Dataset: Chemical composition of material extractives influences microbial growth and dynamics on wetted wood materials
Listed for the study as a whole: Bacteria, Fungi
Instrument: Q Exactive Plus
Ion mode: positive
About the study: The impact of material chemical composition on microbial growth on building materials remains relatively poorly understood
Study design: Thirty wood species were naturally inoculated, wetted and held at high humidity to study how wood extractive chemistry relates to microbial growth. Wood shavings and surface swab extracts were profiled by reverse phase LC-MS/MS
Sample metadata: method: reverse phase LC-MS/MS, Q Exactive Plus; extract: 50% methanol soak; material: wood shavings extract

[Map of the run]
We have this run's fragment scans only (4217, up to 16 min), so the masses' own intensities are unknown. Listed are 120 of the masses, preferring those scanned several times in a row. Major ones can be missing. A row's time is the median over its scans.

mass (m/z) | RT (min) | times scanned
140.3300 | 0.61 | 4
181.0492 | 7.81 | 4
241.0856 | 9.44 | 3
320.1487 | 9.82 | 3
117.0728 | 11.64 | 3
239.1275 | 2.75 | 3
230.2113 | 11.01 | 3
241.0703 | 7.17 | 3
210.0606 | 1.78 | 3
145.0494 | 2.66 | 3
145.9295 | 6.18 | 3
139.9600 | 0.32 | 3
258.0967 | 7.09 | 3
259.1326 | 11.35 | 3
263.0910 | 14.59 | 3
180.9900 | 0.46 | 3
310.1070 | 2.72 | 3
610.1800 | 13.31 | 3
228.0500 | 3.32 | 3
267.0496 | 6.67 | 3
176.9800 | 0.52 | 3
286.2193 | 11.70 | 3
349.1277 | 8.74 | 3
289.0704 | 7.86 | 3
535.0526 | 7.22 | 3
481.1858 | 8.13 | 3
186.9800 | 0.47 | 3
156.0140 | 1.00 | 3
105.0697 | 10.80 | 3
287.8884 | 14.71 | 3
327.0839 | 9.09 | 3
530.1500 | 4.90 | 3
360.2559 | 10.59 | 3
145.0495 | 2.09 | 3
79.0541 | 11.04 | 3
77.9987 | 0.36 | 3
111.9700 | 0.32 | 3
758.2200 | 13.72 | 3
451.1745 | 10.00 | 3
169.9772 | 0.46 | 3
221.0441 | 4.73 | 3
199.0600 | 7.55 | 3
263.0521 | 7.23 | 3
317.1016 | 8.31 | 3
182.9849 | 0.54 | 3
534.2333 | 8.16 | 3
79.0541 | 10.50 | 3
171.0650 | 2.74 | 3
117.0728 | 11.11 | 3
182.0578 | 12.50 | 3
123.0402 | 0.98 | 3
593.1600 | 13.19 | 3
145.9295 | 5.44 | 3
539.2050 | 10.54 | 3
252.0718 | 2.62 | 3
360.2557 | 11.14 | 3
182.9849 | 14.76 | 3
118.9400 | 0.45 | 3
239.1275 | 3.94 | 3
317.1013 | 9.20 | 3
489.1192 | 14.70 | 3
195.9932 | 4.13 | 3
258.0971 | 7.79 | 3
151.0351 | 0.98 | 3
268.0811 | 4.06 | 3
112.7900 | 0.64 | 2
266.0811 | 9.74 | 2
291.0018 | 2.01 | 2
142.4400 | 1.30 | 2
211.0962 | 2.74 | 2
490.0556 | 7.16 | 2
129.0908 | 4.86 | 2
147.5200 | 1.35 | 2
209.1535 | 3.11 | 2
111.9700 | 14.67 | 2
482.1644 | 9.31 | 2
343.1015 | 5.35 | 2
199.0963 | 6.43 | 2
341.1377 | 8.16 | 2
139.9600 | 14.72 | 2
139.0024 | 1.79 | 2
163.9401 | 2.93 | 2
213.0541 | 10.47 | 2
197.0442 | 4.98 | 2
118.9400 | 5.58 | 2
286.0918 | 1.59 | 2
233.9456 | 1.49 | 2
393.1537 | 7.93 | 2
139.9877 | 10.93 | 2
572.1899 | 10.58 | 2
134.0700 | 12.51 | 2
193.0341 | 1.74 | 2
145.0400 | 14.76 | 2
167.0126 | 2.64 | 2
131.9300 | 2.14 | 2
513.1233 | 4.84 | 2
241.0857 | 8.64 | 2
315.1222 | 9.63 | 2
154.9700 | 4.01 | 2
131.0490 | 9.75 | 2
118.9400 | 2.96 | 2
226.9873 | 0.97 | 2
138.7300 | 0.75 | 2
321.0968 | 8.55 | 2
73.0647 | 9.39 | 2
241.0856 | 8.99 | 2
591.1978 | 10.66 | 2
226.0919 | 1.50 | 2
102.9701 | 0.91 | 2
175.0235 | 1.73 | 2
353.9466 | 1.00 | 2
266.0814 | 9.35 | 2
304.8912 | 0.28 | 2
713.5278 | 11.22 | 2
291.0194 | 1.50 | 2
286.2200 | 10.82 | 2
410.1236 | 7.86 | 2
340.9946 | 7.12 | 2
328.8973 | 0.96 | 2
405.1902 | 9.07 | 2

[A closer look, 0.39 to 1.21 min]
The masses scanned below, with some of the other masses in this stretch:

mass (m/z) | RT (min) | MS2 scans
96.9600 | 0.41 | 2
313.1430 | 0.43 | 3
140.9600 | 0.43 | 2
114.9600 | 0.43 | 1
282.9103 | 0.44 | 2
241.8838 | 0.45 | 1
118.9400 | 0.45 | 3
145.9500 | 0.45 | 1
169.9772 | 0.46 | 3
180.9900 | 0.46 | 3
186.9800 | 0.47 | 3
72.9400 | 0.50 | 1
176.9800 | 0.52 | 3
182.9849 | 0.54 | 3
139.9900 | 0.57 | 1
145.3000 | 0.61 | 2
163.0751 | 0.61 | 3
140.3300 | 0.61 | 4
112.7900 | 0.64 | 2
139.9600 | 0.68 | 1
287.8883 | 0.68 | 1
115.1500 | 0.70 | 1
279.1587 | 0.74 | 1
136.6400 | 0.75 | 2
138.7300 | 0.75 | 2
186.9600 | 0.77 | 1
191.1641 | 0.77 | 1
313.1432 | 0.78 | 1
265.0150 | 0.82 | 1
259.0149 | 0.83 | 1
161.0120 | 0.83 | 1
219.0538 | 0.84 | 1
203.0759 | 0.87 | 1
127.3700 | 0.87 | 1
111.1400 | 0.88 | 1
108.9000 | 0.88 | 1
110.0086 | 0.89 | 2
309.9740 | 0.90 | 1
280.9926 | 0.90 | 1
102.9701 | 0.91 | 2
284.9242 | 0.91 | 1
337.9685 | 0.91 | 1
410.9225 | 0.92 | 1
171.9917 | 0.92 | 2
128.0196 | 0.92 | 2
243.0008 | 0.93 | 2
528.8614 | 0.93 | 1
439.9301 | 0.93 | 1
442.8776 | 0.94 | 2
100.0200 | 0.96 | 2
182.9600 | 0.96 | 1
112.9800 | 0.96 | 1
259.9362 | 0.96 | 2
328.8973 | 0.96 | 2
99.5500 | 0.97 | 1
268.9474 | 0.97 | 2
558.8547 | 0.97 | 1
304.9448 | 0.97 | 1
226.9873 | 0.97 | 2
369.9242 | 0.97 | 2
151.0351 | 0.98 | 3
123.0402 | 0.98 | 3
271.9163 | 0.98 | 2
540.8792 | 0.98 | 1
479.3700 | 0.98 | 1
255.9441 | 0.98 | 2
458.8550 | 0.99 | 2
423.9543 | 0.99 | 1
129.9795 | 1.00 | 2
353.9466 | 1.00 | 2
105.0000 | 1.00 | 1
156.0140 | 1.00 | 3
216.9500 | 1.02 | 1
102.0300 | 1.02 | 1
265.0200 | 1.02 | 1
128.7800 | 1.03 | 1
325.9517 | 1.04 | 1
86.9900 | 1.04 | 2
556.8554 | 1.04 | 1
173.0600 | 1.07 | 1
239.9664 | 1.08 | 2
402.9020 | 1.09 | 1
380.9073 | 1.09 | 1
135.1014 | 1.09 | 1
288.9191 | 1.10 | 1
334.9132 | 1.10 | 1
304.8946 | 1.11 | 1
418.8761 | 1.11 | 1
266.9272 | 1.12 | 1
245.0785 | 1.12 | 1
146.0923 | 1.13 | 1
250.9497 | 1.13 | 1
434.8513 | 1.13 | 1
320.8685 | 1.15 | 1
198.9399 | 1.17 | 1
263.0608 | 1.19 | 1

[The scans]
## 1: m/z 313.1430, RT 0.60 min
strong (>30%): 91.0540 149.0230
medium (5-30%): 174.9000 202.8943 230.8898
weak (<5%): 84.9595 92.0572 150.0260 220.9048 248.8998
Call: [M+H]+ of C19H20O4: Benzyl butyl phthalate, CCCCOC(=O)c1ccccc1C(=O)OCc1ccccc1, or an isomer much like it. Confidence 0.97.
Peaks: 91.0540: C7H7+; 149.0230: C8H5O3+
Candidates for C19H20O4 [M+H]+, with the chance of each: Benzyl butyl phthalate, CCCCOC(=O)c1ccccc1C(=O)OCc1ccccc1, p=47%; something else, p=53%

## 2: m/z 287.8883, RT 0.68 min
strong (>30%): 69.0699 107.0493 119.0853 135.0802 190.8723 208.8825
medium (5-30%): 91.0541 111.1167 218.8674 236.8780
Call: Likely inorganic or metal-containing ion. A better scan would help confirm this. Confidence 0.69.

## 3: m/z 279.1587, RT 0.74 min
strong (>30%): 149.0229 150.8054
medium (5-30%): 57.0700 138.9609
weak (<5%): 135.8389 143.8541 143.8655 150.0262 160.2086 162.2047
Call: C16H23O4+; most likely C16H22O4 as [M+H]+. No structure assigned. Confidence 0.90.
Peaks: 57.0700: C4H9+; 149.0229: C8H5O3+
Candidates for C16H22O4 [M+H]+, with the chance of each: Dibutyl phthalate, CCCCOC(=O)c1ccccc1C(=O)OCCCC, p=24%; Diisobutyl phthalate, CC(C)COC(=O)c1ccccc1C(=O)OCC(C)C, p=8%; something else, p=68%

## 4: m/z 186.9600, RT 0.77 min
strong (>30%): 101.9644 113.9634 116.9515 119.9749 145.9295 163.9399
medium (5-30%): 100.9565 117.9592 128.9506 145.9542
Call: Likely inorganic or metal-containing ion. Confidence 0.80.

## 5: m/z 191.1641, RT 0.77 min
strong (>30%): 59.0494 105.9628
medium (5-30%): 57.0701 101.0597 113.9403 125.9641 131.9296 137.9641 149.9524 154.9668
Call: C10H23O3+; most likely C10H22O3 as [M+H]+. No structure assigned. Some main peaks are unassigned, so the spectrum may be mixed.

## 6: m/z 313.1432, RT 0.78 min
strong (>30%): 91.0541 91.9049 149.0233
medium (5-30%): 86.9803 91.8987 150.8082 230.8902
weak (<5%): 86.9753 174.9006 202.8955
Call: [M+H]+ of C19H20O4; probably Benzyl butyl phthalate, CCCCOC(=O)c1ccccc1C(=O)OCc1ccccc1 or a near isomer. Confidence 0.77. Likely class: Benzene and substituted derivatives. A better scan would help confirm this.
Peaks: 91.0541: C7H7+; 149.0233: C8H5O3+

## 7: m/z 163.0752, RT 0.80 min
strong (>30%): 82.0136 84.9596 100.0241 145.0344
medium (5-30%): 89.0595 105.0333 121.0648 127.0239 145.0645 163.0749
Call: Ion formula C10H11O2+; adduct and structure open. A better scan would help confirm this. Some main peaks are unassigned, so the spectrum may be mixed.

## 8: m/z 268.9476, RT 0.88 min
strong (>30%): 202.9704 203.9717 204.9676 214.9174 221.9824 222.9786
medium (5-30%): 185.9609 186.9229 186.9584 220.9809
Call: Likely inorganic or metal-containing ion. Confidence 0.80.

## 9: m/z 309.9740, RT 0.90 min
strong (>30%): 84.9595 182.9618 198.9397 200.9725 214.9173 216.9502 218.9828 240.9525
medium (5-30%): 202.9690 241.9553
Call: Likely inorganic or metal-containing ion. A better scan would help confirm this. Confidence 0.73.

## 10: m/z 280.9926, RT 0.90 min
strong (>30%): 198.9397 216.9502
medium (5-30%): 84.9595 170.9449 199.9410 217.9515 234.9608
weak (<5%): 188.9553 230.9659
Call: Likely inorganic or metal-containing ion. Confidence 0.80.

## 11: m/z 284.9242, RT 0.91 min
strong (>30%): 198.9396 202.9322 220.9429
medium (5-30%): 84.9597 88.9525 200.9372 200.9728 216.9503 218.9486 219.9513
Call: Likely inorganic or metal-containing ion. Confidence 0.80.

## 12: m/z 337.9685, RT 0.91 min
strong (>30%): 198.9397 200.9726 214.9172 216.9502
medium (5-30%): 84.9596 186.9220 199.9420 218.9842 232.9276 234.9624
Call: Likely inorganic or metal-containing ion. Confidence 0.80.

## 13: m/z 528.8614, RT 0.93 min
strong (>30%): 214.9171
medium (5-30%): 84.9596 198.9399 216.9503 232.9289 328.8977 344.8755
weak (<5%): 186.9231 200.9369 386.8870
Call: Likely inorganic or metal-containing ion. Confidence 0.80.

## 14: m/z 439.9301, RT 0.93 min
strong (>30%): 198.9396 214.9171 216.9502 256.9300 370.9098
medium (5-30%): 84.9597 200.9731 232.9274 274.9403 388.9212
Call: Likely inorganic or metal-containing ion. Confidence 0.80.

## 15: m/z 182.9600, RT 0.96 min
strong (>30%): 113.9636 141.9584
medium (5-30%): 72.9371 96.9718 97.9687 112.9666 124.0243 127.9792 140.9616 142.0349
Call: Likely inorganic or metal-containing ion. Confidence 0.80.

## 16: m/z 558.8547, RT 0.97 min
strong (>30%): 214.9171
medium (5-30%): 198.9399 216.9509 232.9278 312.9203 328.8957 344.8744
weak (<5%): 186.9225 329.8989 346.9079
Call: Likely inorganic or metal-containing ion. Confidence 0.80.

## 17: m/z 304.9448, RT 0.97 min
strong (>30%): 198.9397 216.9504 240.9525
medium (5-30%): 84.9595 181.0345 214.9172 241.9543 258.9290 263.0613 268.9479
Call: Likely inorganic or metal-containing ion. Confidence 0.80.

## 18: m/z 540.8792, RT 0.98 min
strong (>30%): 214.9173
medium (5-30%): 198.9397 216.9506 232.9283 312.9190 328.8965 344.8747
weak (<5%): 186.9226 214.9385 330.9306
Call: Likely inorganic or metal-containing ion. Confidence 0.80.

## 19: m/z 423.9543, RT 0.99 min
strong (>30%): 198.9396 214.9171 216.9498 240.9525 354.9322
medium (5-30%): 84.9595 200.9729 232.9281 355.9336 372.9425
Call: Likely inorganic or metal-containing ion. Confidence 0.80.

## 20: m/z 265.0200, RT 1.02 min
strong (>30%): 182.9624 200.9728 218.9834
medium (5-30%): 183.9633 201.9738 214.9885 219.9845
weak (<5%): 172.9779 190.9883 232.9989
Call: Likely inorganic or metal-containing ion. Confidence 0.80.

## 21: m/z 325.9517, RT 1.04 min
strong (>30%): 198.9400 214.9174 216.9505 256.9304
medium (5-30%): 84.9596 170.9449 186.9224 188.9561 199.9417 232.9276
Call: Likely inorganic or metal-containing ion. Confidence 0.80.

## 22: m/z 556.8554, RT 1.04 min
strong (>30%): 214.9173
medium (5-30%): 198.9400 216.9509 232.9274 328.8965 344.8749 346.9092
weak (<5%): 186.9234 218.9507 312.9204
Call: Likely inorganic or metal-containing ion. Confidence 0.80.

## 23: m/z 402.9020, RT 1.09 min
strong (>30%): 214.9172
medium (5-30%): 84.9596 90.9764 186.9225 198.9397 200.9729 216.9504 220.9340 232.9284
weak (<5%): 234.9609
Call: Likely inorganic or metal-containing ion. Confidence 0.80.

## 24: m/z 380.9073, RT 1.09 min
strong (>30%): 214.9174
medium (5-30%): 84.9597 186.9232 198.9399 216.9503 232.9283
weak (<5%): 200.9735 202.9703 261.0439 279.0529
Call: Likely inorganic or metal-containing ion. Confidence 0.80.

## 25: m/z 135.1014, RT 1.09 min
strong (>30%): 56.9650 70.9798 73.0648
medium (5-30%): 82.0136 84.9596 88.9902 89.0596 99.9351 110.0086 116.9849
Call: Ion formula C6H15O3+; adduct and structure open. Some main peaks are unassigned, so the spectrum may be mixed.

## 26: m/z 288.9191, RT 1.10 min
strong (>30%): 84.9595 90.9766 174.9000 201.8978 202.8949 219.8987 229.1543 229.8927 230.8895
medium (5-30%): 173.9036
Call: Likely inorganic or metal-containing ion. Confidence 0.80.

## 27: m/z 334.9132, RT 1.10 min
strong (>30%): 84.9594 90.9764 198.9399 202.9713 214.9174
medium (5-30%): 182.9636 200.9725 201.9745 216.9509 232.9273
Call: Likely inorganic or metal-containing ion. Confidence 0.80.

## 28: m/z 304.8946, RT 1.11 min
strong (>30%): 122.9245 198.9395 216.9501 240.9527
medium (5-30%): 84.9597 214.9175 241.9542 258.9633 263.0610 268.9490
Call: Likely inorganic or metal-containing ion. Confidence 0.80.

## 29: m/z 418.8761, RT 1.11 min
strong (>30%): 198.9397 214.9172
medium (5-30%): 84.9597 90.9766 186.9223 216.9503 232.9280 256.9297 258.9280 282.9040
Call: Likely inorganic or metal-containing ion. Confidence 0.80.

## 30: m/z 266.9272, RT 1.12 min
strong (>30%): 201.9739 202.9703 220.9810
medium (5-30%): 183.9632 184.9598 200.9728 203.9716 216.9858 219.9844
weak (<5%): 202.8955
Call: Likely inorganic or metal-containing ion. Confidence 0.80.

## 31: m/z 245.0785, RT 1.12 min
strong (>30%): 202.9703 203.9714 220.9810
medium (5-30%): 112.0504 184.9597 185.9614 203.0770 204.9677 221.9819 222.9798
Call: Ion formula C12H14NaO4+; adduct and structure open. This ion alone may not settle the call. Some main peaks are unassigned, so the spectrum may be mixed.

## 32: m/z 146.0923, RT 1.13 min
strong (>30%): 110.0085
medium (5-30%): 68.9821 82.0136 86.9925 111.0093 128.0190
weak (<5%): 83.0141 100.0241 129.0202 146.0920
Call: Ion formula probably C5H12N3O2+. A better scan would help confirm this. Some main peaks are unassigned, so the spectrum may be mixed.

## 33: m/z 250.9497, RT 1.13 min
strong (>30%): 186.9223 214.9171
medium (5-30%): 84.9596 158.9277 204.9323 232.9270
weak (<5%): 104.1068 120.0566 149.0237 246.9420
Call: Likely inorganic or metal-containing ion. Confidence 0.80.

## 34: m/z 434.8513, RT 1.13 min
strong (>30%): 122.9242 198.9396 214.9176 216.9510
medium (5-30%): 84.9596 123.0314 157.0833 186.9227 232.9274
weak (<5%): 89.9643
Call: Likely inorganic or metal-containing ion. Confidence 0.80.

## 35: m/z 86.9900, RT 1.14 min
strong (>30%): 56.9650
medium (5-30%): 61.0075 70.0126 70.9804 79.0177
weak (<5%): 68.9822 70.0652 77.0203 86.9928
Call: Likely inorganic or metal-containing ion. Confidence 0.80.

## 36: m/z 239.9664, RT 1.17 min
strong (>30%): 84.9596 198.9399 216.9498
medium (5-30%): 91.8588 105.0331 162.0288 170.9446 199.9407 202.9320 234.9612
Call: Likely inorganic or metal-containing ion. Confidence 0.80.

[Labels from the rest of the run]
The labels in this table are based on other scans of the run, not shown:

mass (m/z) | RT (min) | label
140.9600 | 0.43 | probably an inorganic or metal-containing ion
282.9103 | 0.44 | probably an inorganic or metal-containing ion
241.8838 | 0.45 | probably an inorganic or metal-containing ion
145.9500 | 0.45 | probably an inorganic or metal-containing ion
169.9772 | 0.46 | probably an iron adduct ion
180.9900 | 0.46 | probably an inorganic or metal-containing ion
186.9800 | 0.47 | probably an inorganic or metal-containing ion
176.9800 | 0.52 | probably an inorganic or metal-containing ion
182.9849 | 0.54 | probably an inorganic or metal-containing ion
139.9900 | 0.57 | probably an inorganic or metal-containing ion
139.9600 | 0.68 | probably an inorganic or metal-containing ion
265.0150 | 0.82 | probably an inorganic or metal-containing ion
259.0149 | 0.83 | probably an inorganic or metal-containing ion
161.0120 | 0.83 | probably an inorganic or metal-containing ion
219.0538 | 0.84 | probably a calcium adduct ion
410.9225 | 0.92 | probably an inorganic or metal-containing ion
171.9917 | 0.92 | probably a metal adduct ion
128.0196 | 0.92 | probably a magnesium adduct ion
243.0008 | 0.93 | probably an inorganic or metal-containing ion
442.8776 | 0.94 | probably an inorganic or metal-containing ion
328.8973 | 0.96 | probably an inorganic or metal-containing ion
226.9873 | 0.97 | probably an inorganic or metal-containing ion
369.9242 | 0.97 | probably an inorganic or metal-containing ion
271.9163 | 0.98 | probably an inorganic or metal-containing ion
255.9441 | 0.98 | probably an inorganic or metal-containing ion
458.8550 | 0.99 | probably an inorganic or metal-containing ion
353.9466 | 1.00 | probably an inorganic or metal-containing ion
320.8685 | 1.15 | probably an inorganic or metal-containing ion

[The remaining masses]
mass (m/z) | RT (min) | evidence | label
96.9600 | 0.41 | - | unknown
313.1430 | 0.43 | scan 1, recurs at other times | Benzyl butyl phthalate or an isomer, C19H20O4 [M+H]+, usually a lab contaminant (perhaps background, or a peak's tail)
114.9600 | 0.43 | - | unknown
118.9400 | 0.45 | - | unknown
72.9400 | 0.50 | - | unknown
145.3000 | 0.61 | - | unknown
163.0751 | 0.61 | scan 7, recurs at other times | probably C10H11O2+ (the spectrum may be mixed) (perhaps background, or a peak's tail)
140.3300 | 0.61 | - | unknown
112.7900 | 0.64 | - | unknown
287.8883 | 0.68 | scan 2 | probably an inorganic or metal-containing ion
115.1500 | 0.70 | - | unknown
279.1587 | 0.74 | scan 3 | probably C16H22O4 [M+H]+
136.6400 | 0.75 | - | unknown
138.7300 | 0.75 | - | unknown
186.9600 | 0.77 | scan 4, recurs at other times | probably an inorganic or metal-containing ion (perhaps background, or a peak's tail)
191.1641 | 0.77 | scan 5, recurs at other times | probably C10H22O3 [M+H]+ (the spectrum may be mixed) (perhaps background, or a peak's tail)
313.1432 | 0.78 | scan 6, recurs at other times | likely Benzyl butyl phthalate or an isomer, C19H20O4 [M+H]+, usually a lab contaminant (perhaps background, or a peak's tail)
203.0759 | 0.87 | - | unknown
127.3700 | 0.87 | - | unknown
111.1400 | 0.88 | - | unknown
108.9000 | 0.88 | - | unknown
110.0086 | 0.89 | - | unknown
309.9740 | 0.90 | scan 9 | probably an inorganic or metal-containing ion
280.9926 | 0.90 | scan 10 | probably an inorganic or metal-containing ion
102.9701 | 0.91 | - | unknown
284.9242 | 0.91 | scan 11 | probably an inorganic or metal-containing ion
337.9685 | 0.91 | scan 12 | probably an inorganic or metal-containing ion
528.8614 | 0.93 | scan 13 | probably an inorganic or metal-containing ion
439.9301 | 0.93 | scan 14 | probably an inorganic or metal-containing ion
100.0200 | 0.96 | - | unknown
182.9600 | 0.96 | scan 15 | probably an inorganic or metal-containing ion
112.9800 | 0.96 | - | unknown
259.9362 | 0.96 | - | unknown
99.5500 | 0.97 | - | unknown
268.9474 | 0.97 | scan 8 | probably an inorganic or metal-containing ion
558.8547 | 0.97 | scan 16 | probably an inorganic or metal-containing ion
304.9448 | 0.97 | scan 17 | probably an inorganic or metal-containing ion
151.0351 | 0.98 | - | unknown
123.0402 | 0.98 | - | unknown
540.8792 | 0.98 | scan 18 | probably an inorganic or metal-containing ion
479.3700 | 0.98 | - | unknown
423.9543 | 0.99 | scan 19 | probably an inorganic or metal-containing ion
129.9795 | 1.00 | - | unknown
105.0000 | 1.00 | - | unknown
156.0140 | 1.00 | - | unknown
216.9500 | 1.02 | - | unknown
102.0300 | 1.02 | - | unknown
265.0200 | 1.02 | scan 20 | probably an inorganic or metal-containing ion
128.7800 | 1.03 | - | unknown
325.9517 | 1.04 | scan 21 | probably an inorganic or metal-containing ion
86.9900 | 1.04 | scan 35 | probably an inorganic or metal-containing ion
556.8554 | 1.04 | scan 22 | probably an inorganic or metal-containing ion
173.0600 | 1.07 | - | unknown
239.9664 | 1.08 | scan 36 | probably an inorganic or metal-containing ion
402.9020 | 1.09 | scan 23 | probably an inorganic or metal-containing ion
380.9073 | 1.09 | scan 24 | probably an inorganic or metal-containing ion
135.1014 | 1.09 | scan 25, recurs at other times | probably C6H15O3+ (the spectrum may be mixed) (perhaps background, or a peak's tail)
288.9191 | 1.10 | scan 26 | probably an inorganic or metal-containing ion
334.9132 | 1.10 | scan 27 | probably an inorganic or metal-containing ion
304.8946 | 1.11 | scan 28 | probably an inorganic or metal-containing ion
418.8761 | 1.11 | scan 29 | probably an inorganic or metal-containing ion
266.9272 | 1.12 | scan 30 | probably an inorganic or metal-containing ion
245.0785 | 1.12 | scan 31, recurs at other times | probably C12H14NaO4+ (the spectrum may be mixed) (perhaps background, or a peak's tail)
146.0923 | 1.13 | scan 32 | tentatively C5H12N3O2+ (the spectrum may be mixed)
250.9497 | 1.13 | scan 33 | probably an inorganic or metal-containing ion
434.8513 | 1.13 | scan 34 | probably an inorganic or metal-containing ion
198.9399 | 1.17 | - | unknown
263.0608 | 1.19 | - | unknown